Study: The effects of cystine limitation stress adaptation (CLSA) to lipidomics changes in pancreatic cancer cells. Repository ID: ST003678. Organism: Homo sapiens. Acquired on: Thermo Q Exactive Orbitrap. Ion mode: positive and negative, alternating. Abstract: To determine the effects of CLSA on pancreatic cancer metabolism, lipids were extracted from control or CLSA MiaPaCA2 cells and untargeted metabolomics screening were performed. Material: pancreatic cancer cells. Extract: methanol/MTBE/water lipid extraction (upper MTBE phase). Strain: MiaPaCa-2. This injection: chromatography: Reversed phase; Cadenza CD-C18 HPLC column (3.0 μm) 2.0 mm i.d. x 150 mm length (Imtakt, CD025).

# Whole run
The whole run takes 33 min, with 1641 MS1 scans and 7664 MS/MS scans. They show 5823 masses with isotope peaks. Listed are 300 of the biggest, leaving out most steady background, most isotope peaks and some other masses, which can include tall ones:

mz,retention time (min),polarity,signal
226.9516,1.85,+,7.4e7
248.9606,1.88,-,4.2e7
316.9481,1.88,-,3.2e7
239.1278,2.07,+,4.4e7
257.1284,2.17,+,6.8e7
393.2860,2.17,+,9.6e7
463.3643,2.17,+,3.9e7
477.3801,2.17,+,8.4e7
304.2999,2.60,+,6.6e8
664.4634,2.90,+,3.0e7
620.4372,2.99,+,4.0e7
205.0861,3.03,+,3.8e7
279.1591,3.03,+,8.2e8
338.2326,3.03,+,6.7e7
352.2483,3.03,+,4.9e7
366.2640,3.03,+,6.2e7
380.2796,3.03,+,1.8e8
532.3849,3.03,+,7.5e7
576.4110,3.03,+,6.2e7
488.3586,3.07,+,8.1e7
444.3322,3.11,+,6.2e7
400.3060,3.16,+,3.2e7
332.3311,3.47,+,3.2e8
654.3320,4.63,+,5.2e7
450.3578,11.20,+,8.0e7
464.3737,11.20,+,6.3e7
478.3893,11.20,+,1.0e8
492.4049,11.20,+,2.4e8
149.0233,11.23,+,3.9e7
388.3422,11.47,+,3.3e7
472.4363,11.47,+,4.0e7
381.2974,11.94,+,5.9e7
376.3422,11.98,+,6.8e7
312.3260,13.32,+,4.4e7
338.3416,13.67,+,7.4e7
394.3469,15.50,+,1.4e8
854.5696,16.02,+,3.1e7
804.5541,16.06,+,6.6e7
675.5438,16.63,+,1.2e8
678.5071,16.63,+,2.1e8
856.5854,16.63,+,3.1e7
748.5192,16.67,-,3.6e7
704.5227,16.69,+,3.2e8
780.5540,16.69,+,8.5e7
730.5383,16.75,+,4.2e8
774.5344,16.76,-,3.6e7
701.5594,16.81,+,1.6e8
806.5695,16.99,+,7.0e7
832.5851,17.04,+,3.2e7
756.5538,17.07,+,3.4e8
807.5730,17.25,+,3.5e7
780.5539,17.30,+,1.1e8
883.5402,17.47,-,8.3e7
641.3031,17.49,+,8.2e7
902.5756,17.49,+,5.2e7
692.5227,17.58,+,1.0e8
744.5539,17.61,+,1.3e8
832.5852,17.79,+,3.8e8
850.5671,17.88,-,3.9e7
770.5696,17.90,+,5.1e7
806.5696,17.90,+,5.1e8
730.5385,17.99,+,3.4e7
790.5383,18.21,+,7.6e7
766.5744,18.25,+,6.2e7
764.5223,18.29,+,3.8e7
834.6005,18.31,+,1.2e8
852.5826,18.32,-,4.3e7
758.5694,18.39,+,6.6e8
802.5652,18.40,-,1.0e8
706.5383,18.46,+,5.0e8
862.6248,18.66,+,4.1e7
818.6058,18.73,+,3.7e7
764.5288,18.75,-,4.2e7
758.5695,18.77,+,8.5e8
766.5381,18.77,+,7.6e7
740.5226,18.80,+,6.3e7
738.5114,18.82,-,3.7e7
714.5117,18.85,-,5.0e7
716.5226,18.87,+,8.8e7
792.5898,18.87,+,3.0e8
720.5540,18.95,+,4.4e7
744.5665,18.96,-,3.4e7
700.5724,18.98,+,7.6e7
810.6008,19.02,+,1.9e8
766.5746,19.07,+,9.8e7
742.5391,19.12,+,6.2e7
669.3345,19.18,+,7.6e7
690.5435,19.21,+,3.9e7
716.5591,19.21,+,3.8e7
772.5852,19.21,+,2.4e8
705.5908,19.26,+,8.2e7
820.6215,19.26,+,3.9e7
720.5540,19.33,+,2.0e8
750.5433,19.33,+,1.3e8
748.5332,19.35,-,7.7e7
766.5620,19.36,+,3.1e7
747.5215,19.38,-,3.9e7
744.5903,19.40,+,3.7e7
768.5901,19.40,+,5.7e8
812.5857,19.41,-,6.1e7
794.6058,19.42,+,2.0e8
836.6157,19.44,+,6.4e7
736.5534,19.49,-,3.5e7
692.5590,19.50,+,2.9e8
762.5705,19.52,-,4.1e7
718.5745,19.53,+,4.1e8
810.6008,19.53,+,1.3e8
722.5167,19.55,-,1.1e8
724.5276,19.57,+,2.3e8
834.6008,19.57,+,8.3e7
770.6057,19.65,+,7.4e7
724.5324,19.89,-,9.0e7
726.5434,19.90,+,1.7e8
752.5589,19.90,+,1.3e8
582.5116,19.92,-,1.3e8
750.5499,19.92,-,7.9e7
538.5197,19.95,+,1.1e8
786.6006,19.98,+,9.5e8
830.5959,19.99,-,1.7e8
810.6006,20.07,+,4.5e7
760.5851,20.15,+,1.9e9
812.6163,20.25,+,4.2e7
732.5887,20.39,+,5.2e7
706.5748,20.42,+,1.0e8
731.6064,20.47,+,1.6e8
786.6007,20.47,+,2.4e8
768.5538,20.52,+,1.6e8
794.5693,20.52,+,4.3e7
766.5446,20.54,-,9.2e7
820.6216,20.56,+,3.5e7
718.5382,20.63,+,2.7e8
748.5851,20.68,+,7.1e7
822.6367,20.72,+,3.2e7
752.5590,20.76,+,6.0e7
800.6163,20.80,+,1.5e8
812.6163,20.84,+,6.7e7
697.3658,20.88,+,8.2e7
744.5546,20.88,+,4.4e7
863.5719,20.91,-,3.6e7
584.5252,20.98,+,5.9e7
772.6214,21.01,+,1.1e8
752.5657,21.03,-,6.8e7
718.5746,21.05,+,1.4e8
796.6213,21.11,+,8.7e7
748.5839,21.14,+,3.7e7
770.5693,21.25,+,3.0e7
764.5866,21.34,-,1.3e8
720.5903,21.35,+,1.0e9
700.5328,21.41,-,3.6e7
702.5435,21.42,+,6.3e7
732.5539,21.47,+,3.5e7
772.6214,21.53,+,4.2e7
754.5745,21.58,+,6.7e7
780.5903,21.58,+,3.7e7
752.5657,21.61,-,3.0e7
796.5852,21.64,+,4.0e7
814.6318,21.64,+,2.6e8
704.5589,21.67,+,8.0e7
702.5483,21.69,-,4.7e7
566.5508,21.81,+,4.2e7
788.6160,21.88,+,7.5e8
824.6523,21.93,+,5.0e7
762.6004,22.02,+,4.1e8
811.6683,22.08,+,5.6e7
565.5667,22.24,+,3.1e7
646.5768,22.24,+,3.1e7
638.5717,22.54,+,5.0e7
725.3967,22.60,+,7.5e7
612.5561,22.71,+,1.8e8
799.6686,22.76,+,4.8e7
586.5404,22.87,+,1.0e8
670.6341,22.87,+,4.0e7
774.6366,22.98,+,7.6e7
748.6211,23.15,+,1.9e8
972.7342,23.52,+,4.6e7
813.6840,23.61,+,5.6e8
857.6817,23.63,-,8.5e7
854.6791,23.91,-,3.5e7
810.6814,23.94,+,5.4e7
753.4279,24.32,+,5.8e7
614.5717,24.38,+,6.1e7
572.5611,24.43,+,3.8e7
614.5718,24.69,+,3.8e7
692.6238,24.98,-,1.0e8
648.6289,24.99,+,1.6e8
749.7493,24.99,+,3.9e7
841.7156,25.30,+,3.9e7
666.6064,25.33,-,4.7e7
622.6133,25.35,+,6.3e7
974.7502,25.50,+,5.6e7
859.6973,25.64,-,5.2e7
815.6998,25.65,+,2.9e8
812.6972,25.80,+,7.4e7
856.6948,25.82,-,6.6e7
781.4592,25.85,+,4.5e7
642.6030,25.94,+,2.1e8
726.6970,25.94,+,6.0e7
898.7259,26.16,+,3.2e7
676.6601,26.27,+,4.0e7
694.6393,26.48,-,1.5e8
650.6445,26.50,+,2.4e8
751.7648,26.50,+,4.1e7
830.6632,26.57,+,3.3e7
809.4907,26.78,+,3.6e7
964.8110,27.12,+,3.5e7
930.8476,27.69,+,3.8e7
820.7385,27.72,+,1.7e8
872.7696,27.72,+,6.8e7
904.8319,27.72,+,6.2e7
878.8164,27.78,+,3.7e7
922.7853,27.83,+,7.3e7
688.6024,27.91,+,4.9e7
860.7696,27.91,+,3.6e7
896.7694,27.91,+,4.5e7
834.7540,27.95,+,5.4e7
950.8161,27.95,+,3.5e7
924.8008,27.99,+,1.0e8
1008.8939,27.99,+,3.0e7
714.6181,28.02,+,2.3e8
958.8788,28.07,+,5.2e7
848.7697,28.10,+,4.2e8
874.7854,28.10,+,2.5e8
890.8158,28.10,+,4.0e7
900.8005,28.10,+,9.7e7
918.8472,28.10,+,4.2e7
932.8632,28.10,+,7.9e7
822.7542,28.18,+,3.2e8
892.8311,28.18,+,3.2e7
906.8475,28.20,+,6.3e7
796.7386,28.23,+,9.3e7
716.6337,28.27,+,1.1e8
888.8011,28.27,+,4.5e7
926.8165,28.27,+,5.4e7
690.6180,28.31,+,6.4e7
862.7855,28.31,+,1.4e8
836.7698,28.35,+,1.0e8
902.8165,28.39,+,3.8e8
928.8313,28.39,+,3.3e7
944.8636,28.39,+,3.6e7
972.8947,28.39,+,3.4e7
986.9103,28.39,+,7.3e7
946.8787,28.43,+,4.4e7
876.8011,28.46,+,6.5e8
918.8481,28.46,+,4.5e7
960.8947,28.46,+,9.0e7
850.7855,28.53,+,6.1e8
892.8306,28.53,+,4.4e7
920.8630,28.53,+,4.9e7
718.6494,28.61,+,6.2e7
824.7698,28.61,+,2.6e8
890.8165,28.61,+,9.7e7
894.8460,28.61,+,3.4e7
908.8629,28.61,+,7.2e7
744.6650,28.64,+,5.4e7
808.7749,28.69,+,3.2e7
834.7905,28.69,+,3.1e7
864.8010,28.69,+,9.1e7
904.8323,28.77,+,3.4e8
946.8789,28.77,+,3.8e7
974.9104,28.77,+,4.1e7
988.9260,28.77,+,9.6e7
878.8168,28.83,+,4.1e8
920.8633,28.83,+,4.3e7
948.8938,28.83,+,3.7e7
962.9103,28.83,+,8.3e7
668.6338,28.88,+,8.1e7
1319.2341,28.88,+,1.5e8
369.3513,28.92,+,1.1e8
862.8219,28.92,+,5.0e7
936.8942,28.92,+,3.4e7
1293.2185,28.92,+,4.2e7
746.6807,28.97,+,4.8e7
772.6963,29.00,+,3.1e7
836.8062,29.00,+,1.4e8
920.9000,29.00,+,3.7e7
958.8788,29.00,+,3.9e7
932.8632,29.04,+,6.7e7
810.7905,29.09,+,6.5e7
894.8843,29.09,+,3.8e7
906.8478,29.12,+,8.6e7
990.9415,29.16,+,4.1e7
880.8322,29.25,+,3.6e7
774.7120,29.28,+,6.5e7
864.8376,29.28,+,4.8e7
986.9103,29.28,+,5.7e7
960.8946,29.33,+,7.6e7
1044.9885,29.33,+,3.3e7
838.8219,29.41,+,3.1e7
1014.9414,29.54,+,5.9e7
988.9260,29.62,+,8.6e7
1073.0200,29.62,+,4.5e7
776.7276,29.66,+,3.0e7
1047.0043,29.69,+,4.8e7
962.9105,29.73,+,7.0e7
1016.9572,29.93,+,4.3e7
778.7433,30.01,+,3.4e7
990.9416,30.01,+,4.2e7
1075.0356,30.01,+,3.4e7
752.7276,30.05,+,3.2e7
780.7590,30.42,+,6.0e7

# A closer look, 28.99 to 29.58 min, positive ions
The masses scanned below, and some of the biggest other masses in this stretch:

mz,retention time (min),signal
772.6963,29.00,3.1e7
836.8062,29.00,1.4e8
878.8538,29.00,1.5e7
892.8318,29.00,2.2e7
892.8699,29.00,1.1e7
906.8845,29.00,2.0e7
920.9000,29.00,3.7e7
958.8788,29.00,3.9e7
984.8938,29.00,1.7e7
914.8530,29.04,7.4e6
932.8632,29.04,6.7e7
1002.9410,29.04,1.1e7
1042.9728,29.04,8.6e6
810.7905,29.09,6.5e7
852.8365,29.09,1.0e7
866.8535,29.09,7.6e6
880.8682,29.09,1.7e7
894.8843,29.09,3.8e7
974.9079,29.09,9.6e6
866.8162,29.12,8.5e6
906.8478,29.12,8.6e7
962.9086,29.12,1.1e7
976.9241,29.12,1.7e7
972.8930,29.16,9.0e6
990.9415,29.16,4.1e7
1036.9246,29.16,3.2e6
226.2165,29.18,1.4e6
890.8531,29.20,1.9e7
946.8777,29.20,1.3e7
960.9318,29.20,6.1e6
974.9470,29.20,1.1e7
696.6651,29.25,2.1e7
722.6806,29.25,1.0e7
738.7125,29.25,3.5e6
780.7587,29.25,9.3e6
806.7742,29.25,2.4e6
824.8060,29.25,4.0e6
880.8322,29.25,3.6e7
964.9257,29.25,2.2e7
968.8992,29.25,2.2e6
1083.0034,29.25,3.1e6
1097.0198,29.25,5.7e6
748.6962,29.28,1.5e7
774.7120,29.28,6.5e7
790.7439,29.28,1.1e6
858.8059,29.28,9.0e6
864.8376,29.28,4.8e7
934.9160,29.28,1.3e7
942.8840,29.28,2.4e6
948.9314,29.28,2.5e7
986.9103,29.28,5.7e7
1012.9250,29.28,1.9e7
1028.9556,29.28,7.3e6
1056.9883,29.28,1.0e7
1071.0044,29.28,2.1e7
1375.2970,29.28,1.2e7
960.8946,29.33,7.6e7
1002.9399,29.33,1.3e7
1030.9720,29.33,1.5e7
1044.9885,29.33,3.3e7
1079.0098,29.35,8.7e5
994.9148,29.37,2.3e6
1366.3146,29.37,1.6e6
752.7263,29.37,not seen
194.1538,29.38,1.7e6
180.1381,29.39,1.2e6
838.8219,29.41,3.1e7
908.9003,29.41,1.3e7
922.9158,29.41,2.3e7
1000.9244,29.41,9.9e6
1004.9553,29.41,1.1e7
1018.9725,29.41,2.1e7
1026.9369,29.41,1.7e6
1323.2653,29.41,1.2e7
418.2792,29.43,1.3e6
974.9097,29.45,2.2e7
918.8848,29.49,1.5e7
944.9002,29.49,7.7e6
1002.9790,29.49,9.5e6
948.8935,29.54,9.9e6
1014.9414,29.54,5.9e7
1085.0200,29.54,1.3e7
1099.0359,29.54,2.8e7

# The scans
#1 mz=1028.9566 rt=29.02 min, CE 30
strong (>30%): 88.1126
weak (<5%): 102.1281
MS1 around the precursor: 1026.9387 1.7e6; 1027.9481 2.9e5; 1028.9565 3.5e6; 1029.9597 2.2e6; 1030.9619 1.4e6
Ion formula probably C66H126NO6+. This scan alone may not settle the call. Estimated probability 0.78.

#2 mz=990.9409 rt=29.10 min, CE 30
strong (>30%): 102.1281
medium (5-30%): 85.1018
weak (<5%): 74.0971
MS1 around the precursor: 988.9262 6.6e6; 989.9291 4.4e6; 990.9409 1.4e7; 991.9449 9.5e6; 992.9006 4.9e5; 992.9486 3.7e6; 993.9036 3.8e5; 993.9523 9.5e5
Ion formula probably C63H124NO6+. Estimated probability 0.83.
Peaks: 85.1018 C6H13+

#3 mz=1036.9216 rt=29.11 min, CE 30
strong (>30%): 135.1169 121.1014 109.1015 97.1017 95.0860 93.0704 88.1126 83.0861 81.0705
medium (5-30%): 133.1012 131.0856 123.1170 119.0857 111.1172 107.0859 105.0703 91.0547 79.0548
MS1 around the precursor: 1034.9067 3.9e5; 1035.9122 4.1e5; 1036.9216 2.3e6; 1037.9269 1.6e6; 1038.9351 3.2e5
Ion formula C67H122NO6+; adduct and structure open. Estimated probability 0.96. Likely class: Glycerolipids.
Peaks: 135.1169 C10H15+; 133.1012 C10H13+; 131.0856 C10H11+; 123.1170 C9H15+; 121.1014 C9H13+; 119.0857 C9H11+; 111.1172 C8H15+; 109.1015 C8H13+; 107.0859 C8H11+; 105.0703 C8H9+; 97.1017 C7H13+; 95.0860 C7H11+; 93.0704 C7H9+; 91.0547 C7H7+; 83.0861 C6H11+; 81.0705 C6H9+; 79.0548 C6H7+

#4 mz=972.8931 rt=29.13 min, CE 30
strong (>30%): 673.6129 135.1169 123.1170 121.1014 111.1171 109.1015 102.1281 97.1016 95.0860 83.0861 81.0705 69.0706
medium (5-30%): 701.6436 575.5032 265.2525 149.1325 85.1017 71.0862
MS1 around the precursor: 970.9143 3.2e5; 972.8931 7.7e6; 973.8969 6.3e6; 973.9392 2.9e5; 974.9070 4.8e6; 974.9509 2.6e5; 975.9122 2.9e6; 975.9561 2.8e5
Ion formula C62H118NO6+; adduct and structure open. Estimated probability 0.98. Likely class: Glycerolipids.
Peaks: 701.6436 C46H85O4+; 673.6129 C44H81O4+; 575.5032 C37H67O4+; 265.2525 C18H33O+; 149.1325 C11H17+; 135.1169 C10H15+; 123.1170 C9H15+; 121.1014 C9H13+; 111.1171 C8H15+; 109.1015 C8H13+; 97.1016 C7H13+; 95.0860 C7H11+; 85.1017 C6H13+; 83.0861 C6H11+; 81.0705 C6H9+; 71.0862 C5H11+; 69.0706 C5H9+

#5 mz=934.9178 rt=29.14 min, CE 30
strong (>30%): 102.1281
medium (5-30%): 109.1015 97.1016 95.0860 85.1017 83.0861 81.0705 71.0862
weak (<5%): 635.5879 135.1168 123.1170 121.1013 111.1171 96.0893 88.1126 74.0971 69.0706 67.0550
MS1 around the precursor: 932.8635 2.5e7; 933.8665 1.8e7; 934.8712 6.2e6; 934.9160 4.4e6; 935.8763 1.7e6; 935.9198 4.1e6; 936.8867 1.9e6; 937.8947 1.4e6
Small ions: 109.1015 C8H13+, 102.1281 C6H16N+, 97.1016 C7H13+, 95.0860 C7H11+, 85.1017 C6H13+, 83.0861 C6H11+, 81.0705 C6H9+, 71.0862 C5H11+. The spectrum may be mixed.

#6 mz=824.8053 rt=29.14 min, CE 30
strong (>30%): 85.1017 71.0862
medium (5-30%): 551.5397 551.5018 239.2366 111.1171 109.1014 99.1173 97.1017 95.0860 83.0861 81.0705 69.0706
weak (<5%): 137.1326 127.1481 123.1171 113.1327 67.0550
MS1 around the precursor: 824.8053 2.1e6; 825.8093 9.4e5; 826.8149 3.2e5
Ion formula probably C52H106NO5+.
Peaks: 551.5397 C36H71O3+; 239.2366 C16H31O+; 123.1171 C9H15+; 113.1327 C8H17+; 111.1171 C8H15+; 109.1014 C8H13+; 99.1173 C7H15+; 97.1017 C7H13+; 95.0860 C7H11+; 85.1017 C6H13+; 83.0861 C6H11+; 81.0705 C6H9+; 71.0862 C5H11+; 69.0706 C5H9+

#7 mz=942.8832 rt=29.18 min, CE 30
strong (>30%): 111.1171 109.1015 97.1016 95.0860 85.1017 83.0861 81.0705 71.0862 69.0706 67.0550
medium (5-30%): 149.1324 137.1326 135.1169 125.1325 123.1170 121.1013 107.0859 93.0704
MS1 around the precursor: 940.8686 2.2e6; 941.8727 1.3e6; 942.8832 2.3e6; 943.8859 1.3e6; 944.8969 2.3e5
Ion formula probably C61H116NO5+. Estimated probability 0.61.
Peaks: 149.1324 C11H17+; 137.1326 C10H17+; 135.1169 C10H15+; 125.1325 C9H17+; 123.1170 C9H15+; 121.1013 C9H13+; 111.1171 C8H15+; 109.1015 C8H13+; 107.0859 C8H11+; 97.1016 C7H13+; 95.0860 C7H11+; 93.0704 C7H9+; 85.1017 C6H13+; 83.0861 C6H11+; 81.0705 C6H9+; 71.0862 C5H11+; 69.0706 C5H9+; 67.0550 C5H7+

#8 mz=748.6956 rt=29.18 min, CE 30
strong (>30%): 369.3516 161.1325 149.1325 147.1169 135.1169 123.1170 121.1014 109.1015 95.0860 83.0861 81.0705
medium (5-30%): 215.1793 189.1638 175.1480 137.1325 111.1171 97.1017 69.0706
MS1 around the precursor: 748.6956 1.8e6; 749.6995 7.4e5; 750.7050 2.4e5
cholesteryl ester; CE 24:3; C51H86O2; [M+NH4]+.
Peaks: 369.3516 C27H45+; 215.1793 C16H23+; 189.1638 C14H21+; 175.1480 C13H19+; 161.1325 C12H17+; 149.1325 C11H17+; 147.1169 C11H15+; 137.1325 C10H17+; 135.1169 C10H15+; 123.1170 C9H15+; 121.1014 C9H13+; 111.1171 C8H15+; 109.1015 C8H13+; 97.1017 C7H13+; 95.0860 C7H11+; 83.0861 C6H11+; 81.0705 C6H9+; 69.0706 C5H9+

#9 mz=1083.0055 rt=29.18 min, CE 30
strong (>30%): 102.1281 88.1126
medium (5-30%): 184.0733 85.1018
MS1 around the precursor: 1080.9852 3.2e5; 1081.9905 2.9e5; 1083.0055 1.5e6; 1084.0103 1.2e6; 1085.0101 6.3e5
Ion formula probably C70H132NO6+. Estimated probability 0.51.
Peaks: 85.1018 C6H13+

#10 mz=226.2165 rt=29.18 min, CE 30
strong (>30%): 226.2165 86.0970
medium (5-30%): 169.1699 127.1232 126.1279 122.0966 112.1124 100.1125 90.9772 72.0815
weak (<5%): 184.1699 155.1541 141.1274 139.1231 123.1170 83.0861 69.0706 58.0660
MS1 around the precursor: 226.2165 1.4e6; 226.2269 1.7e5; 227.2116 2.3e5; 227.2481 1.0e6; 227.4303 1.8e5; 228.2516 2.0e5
C14H28NO+; most likely C14H27NO as [M+H]+. No structure assigned. Estimated probability 0.73.
Peaks: 226.2165 C14H28NO+ precursor; 184.1699 C11H22NO+ (C3H6 lost); 141.1274 C9H17O+ (C5H11N lost); 126.1279 C8H16N+ (C6H12O lost); 123.1170 C9H15+ (C5H13NO lost); 122.0966 C8H12N+; 112.1124 C7H14N+ (C7H14O lost); 100.1125 C6H14N+ (C8H14O lost); 86.0970 C5H12N+ (C9H16O lost); 83.0861 C6H11+ (C8H17NO lost); 72.0815 C4H10N+ (C10H18O lost); 69.0706 C5H9+ (C9H19NO lost); 58.0660 C3H8N+ (C11H20O lost)

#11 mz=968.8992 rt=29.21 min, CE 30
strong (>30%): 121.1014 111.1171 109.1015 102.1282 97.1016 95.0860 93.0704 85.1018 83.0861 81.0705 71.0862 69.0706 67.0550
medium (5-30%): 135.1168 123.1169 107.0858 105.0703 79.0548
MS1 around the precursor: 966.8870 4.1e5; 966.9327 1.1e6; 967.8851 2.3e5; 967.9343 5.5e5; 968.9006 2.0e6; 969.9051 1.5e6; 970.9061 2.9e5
Ion formula probably C63H118NO5+. Estimated probability 0.78.
Peaks: 135.1168 C10H15+; 123.1169 C9H15+; 121.1014 C9H13+; 111.1171 C8H15+; 109.1015 C8H13+; 107.0858 C8H11+; 105.0703 C8H9+; 97.1016 C7H13+; 95.0860 C7H11+; 93.0704 C7H9+; 85.1018 C6H13+; 83.0861 C6H11+; 81.0705 C6H9+; 79.0548 C6H7+; 71.0862 C5H11+; 69.0706 C5H9+; 67.0550 C5H7+

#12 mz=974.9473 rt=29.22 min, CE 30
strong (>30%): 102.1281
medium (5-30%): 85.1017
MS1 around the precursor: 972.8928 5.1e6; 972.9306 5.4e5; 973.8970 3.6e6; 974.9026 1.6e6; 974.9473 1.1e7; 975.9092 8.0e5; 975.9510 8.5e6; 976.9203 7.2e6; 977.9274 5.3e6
Small ions: 102.1281 C6H16N+, 85.1017 C6H13+.

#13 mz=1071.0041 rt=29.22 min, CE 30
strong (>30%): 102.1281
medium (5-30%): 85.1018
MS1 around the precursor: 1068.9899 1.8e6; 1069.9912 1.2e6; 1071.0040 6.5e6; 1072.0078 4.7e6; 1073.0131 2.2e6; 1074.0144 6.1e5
Ion formula probably C69H132NO6+. Estimated probability 0.77.
Peaks: 85.1018 C6H13+

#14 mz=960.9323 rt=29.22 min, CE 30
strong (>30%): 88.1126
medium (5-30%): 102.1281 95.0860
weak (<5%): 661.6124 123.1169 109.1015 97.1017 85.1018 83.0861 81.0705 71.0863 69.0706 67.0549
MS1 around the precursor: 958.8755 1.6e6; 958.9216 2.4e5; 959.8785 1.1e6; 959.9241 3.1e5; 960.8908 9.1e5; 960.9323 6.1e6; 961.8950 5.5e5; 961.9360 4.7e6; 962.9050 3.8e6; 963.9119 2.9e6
Small ions: 102.1281 C6H16N+, 95.0860 C7H11+, 88.1126 C5H14N+.

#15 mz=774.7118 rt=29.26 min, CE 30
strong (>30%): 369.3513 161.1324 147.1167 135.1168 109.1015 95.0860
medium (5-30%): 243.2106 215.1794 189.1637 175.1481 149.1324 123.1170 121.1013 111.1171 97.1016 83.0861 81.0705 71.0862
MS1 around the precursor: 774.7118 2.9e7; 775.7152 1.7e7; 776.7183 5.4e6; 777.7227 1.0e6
Tentatively the lipid CE 26:4 (C53H88O2, [M+NH4]+). Estimated probability 0.51.
Peaks: 369.3513 C27H45+; 243.2106 C18H27+; 215.1794 C16H23+; 189.1637 C14H21+; 175.1481 C13H19+; 161.1324 C12H17+; 149.1324 C11H17+; 147.1167 C11H15+; 135.1168 C10H15+; 123.1170 C9H15+; 121.1013 C9H13+; 111.1171 C8H15+; 109.1015 C8H13+; 97.1016 C7H13+; 95.0860 C7H11+; 83.0861 C6H11+; 81.0705 C6H9+; 71.0862 C5H11+

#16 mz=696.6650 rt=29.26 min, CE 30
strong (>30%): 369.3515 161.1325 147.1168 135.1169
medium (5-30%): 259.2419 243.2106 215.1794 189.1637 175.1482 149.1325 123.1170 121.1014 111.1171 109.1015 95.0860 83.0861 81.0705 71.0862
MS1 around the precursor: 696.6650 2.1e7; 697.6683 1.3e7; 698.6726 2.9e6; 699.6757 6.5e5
CE 20:1, C47H82O2, [M+NH4]+; cholesteryl ester by its class-specific fragments.
Peaks: 369.3515 C27H45+; 259.2419 C19H31+; 243.2106 C18H27+; 215.1794 C16H23+; 189.1637 C14H21+; 175.1482 C13H19+; 161.1325 C12H17+; 149.1325 C11H17+; 147.1168 C11H15+; 135.1169 C10H15+; 123.1170 C9H15+; 121.1014 C9H13+; 111.1171 C8H15+; 109.1015 C8H13+; 95.0860 C7H11+; 83.0861 C6H11+; 81.0705 C6H9+; 71.0862 C5H11+

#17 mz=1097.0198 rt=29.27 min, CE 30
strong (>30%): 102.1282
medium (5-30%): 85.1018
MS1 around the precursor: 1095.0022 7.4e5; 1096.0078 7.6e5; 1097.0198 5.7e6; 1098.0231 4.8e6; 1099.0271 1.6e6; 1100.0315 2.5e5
Ion formula probably C71H134NO6+. Estimated probability 0.56.
Peaks: 85.1018 C6H13+

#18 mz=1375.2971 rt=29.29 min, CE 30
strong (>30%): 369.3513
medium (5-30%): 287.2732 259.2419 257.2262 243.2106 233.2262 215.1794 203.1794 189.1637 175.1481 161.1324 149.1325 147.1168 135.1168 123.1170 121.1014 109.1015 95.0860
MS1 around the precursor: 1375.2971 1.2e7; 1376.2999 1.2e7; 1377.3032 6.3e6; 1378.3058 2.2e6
Elutes with scan 16, and together they fit one molecule, C47H82O2, as [M+NH4]+ there and [2M+NH4]+ here. Tentatively the lipid CE 20:1 (C47H82O2, [2M+NH4]+). Another ion of the same compound would help confirm this. Estimated probability 0.86.
Peaks: 369.3513 C27H45+; 287.2732 C21H35+; 259.2419 C19H31+; 257.2262 C19H29+; 243.2106 C18H27+; 233.2262 C17H29+; 215.1794 C16H23+; 203.1794 C15H23+; 189.1637 C14H21+; 175.1481 C13H19+; 161.1324 C12H17+; 149.1325 C11H17+; 147.1168 C11H15+; 135.1168 C10H15+; 123.1170 C9H15+; 121.1014 C9H13+; 109.1015 C8H13+; 95.0860 C7H11+

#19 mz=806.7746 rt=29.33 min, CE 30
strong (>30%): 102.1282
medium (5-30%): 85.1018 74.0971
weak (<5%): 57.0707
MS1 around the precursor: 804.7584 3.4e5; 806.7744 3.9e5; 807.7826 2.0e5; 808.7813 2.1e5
Small ions: 102.1282 C6H16N+, 85.1018 C6H13+, 74.0971 C4H12N+.

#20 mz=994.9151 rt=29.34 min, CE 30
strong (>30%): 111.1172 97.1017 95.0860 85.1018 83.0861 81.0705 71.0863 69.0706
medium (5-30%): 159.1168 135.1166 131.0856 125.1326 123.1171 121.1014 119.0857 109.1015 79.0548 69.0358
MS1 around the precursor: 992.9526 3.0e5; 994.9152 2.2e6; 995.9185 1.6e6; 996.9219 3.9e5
Ion formula probably C65H120NO5+. Another ion of the same compound would help confirm this. Estimated probability 0.87.
Peaks: 159.1168 C12H15+; 135.1166 C10H15+; 131.0856 C10H11+; 125.1326 C9H17+; 123.1171 C9H15+; 121.1014 C9H13+; 119.0857 C9H11+; 111.1172 C8H15+; 109.1015 C8H13+; 97.1017 C7H13+; 95.0860 C7H11+; 85.1018 C6H13+; 83.0861 C6H11+; 81.0705 C6H9+; 79.0548 C6H7+; 71.0863 C5H11+; 69.0706 C5H9+

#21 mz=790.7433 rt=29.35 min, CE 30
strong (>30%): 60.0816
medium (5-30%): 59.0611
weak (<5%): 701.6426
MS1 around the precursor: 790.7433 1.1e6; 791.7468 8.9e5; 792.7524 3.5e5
Small ions: 60.0816 C3H10N+, 59.0611 C2H7N2+.

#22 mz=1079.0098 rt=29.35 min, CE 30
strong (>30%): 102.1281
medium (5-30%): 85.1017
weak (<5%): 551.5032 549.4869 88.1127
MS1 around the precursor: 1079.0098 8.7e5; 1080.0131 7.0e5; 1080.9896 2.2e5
Small ions: 102.1281 C6H16N+, 85.1017 C6H13+.

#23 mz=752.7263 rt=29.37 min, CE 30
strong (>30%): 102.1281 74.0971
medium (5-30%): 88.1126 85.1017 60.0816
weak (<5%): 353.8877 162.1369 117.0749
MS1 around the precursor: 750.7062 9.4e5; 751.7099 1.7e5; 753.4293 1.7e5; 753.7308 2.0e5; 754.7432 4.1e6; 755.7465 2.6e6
Ion formula probably C51H94NO2+. Estimated probability 0.86.
Peaks: 85.1017 C6H13+

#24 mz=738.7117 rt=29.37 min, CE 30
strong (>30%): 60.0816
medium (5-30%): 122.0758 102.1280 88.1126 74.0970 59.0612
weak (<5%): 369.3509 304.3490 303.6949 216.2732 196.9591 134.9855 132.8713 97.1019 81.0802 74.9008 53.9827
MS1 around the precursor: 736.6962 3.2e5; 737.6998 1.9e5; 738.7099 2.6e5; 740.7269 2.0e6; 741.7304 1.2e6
Ranked ion formulas (unconfirmed): C50H92NO2+, score 0.87. Assuming C50H92NO2+: fragments: 369.3509 C27H45+, 97.1019 C7H13+.

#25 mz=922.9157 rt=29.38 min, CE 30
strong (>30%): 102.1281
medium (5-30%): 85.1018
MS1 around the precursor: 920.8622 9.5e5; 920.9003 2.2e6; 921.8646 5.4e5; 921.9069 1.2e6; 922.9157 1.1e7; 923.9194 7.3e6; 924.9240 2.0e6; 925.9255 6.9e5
Ion formula probably C59H120NO5+. Estimated probability 0.72.
Peaks: 85.1018 C6H13+

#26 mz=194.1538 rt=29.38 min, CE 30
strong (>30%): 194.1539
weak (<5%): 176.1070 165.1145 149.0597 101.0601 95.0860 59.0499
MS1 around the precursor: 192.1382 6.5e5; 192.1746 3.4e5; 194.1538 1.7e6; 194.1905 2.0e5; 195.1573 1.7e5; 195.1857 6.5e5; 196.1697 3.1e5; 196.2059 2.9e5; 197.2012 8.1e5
Ion formula C12H20NO+; adduct and structure open.

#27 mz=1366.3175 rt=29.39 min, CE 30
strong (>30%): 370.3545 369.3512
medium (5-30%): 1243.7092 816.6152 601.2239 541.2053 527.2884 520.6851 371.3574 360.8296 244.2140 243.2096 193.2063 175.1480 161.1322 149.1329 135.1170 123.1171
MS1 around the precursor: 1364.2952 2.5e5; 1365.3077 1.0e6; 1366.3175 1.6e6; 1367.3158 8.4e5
Small ions: 161.1322 C12H17+, 149.1329 C11H17+, 135.1170 C10H15+, 123.1171 C9H15+.

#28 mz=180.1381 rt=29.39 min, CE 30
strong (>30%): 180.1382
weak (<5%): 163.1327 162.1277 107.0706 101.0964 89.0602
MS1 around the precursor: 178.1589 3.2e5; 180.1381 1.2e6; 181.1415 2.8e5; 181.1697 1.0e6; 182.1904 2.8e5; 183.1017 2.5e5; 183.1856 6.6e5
Ion formula C11H18NO+; adduct and structure open.

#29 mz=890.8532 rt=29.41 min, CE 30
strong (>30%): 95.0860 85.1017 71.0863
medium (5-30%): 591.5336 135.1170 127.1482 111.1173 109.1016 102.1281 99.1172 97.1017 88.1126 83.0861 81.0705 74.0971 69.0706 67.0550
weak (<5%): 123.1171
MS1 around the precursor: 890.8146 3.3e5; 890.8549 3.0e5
Ion formula probably C57H112NO5+. The spectrum may be mixed.
Peaks: 591.5336 C38H71O4+; 135.1170 C10H15+; 127.1482 C9H19+; 123.1171 C9H15+; 111.1173 C8H15+; 109.1016 C8H13+; 99.1172 C7H15+; 97.1017 C7H13+; 95.0860 C7H11+; 85.1017 C6H13+; 83.0861 C6H11+; 81.0705 C6H9+; 71.0863 C5H11+; 69.0706 C5H9+; 67.0550 C5H7+

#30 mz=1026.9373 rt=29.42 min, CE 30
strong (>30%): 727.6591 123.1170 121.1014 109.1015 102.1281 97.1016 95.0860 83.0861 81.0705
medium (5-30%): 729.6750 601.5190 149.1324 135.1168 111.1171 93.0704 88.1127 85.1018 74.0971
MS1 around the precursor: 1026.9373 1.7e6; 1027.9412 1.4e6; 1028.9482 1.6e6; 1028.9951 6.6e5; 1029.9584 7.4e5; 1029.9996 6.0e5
Small ions: 149.1324 C11H17+, 135.1168 C10H15+, 123.1170 C9H15+, 121.1014 C9H13+, 111.1171 C8H15+, 109.1015 C8H13+, 102.1281 C6H16N+, 97.1016 C7H13+, 95.0860 C7H11+, 93.0704 C7H9+, 88.1127 C5H14N+, 85.1018 C6H13+, 83.0861 C6H11+, 81.0705 C6H9+, 74.0971 C4H12N+.

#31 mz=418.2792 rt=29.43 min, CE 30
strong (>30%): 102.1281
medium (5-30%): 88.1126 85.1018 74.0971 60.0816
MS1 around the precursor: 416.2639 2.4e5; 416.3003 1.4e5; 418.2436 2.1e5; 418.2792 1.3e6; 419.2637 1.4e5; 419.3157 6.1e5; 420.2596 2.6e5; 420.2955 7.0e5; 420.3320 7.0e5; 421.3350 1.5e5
Small ions: 102.1281 C6H16N+, 88.1126 C5H14N+, 85.1018 C6H13+, 74.0971 C4H12N+, 60.0816 C3H10N+. Ranked ion formulas (unconfirmed): C21H40NO7+, score 0.74.

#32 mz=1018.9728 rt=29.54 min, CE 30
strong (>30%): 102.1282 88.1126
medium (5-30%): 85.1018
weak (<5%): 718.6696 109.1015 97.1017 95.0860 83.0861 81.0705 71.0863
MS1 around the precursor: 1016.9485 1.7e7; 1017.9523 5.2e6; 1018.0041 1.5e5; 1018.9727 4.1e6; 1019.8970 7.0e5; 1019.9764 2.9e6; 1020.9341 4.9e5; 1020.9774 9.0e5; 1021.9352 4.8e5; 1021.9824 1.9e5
Ion formula probably C65H128NO6+. Estimated probability 0.74.
Peaks: 85.1018 C6H13+; 81.0705 C6H9+

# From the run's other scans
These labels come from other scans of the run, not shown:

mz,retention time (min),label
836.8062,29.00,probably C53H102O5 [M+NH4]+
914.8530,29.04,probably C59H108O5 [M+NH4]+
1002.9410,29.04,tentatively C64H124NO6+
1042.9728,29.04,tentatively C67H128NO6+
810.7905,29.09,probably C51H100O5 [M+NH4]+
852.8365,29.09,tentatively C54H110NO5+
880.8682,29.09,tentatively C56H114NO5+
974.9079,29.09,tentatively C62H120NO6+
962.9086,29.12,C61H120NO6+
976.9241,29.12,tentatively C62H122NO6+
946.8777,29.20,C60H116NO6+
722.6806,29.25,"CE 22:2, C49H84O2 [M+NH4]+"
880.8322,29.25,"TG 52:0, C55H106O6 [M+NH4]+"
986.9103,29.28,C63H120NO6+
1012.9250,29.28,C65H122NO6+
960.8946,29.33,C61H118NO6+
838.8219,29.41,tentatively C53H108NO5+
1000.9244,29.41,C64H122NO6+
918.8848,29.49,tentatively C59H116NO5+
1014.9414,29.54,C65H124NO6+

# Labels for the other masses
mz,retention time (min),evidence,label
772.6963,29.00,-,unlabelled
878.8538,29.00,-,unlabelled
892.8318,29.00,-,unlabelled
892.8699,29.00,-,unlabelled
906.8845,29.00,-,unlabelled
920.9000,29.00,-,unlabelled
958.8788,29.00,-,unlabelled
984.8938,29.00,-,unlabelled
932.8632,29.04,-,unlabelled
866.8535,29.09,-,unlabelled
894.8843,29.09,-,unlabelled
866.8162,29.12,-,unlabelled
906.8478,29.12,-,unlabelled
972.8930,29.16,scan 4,C62H118NO6+
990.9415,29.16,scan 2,tentatively C63H124NO6+
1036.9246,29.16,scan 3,C67H122NO6+
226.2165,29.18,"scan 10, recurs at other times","probably C14H27NO [M+H]+ (perhaps background, or a peak's tail)"
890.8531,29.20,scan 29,tentatively C57H112NO5+ (the spectrum may be mixed)
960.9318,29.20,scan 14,unlabelled
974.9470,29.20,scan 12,unlabelled
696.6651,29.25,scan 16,"CE 20:1, C47H82O2 [M+NH4]+"
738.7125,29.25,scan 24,unlabelled
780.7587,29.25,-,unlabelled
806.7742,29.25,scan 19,unlabelled
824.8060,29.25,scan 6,tentatively C52H106NO5+
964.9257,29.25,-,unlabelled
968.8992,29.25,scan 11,tentatively C63H118NO5+
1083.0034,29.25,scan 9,tentatively C70H132NO6+
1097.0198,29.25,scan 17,tentatively C71H134NO6+
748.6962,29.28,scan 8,"CE 24:3, C51H86O2 [M+NH4]+"
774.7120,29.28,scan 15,"tentatively CE 26:4, C53H88O2 [M+NH4]+"
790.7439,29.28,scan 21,unlabelled
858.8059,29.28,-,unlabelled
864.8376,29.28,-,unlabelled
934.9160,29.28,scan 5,unlabelled
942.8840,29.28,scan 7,tentatively C61H116NO5+
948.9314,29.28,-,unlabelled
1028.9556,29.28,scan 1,tentatively C66H126NO6+
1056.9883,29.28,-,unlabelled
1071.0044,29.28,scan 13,tentatively C69H132NO6+
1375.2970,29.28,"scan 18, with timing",probably [2M+NH4]+ of the molecule that gives 696.6651 (CE 20:1)
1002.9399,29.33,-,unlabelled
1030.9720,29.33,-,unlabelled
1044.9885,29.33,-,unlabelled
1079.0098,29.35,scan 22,unlabelled
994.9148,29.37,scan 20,tentatively C65H120NO5+
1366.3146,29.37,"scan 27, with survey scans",probably an isotope peak of 1365.3066
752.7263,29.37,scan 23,"tentatively C51H94NO2+ (not in the survey scan, so doubtful)"
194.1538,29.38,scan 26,probably C12H20NO+
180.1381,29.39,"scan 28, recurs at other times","probably C11H18NO+ (perhaps background, or a peak's tail)"
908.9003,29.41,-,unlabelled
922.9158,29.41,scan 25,tentatively C59H120NO5+
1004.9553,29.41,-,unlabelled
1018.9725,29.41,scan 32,tentatively C65H128NO6+
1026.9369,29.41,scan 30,unlabelled
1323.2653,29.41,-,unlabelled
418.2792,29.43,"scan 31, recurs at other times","unlabelled (perhaps background, or a peak's tail)"
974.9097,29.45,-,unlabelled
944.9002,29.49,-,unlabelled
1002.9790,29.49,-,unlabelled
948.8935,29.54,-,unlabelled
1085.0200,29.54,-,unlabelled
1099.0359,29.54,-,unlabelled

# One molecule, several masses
- At 29.25 min, 2 masses probably come from one molecule, CE 20:1 (C47H82O2): 696.6651 [M+NH4]+ and 1375.2970 [2M+NH4]+.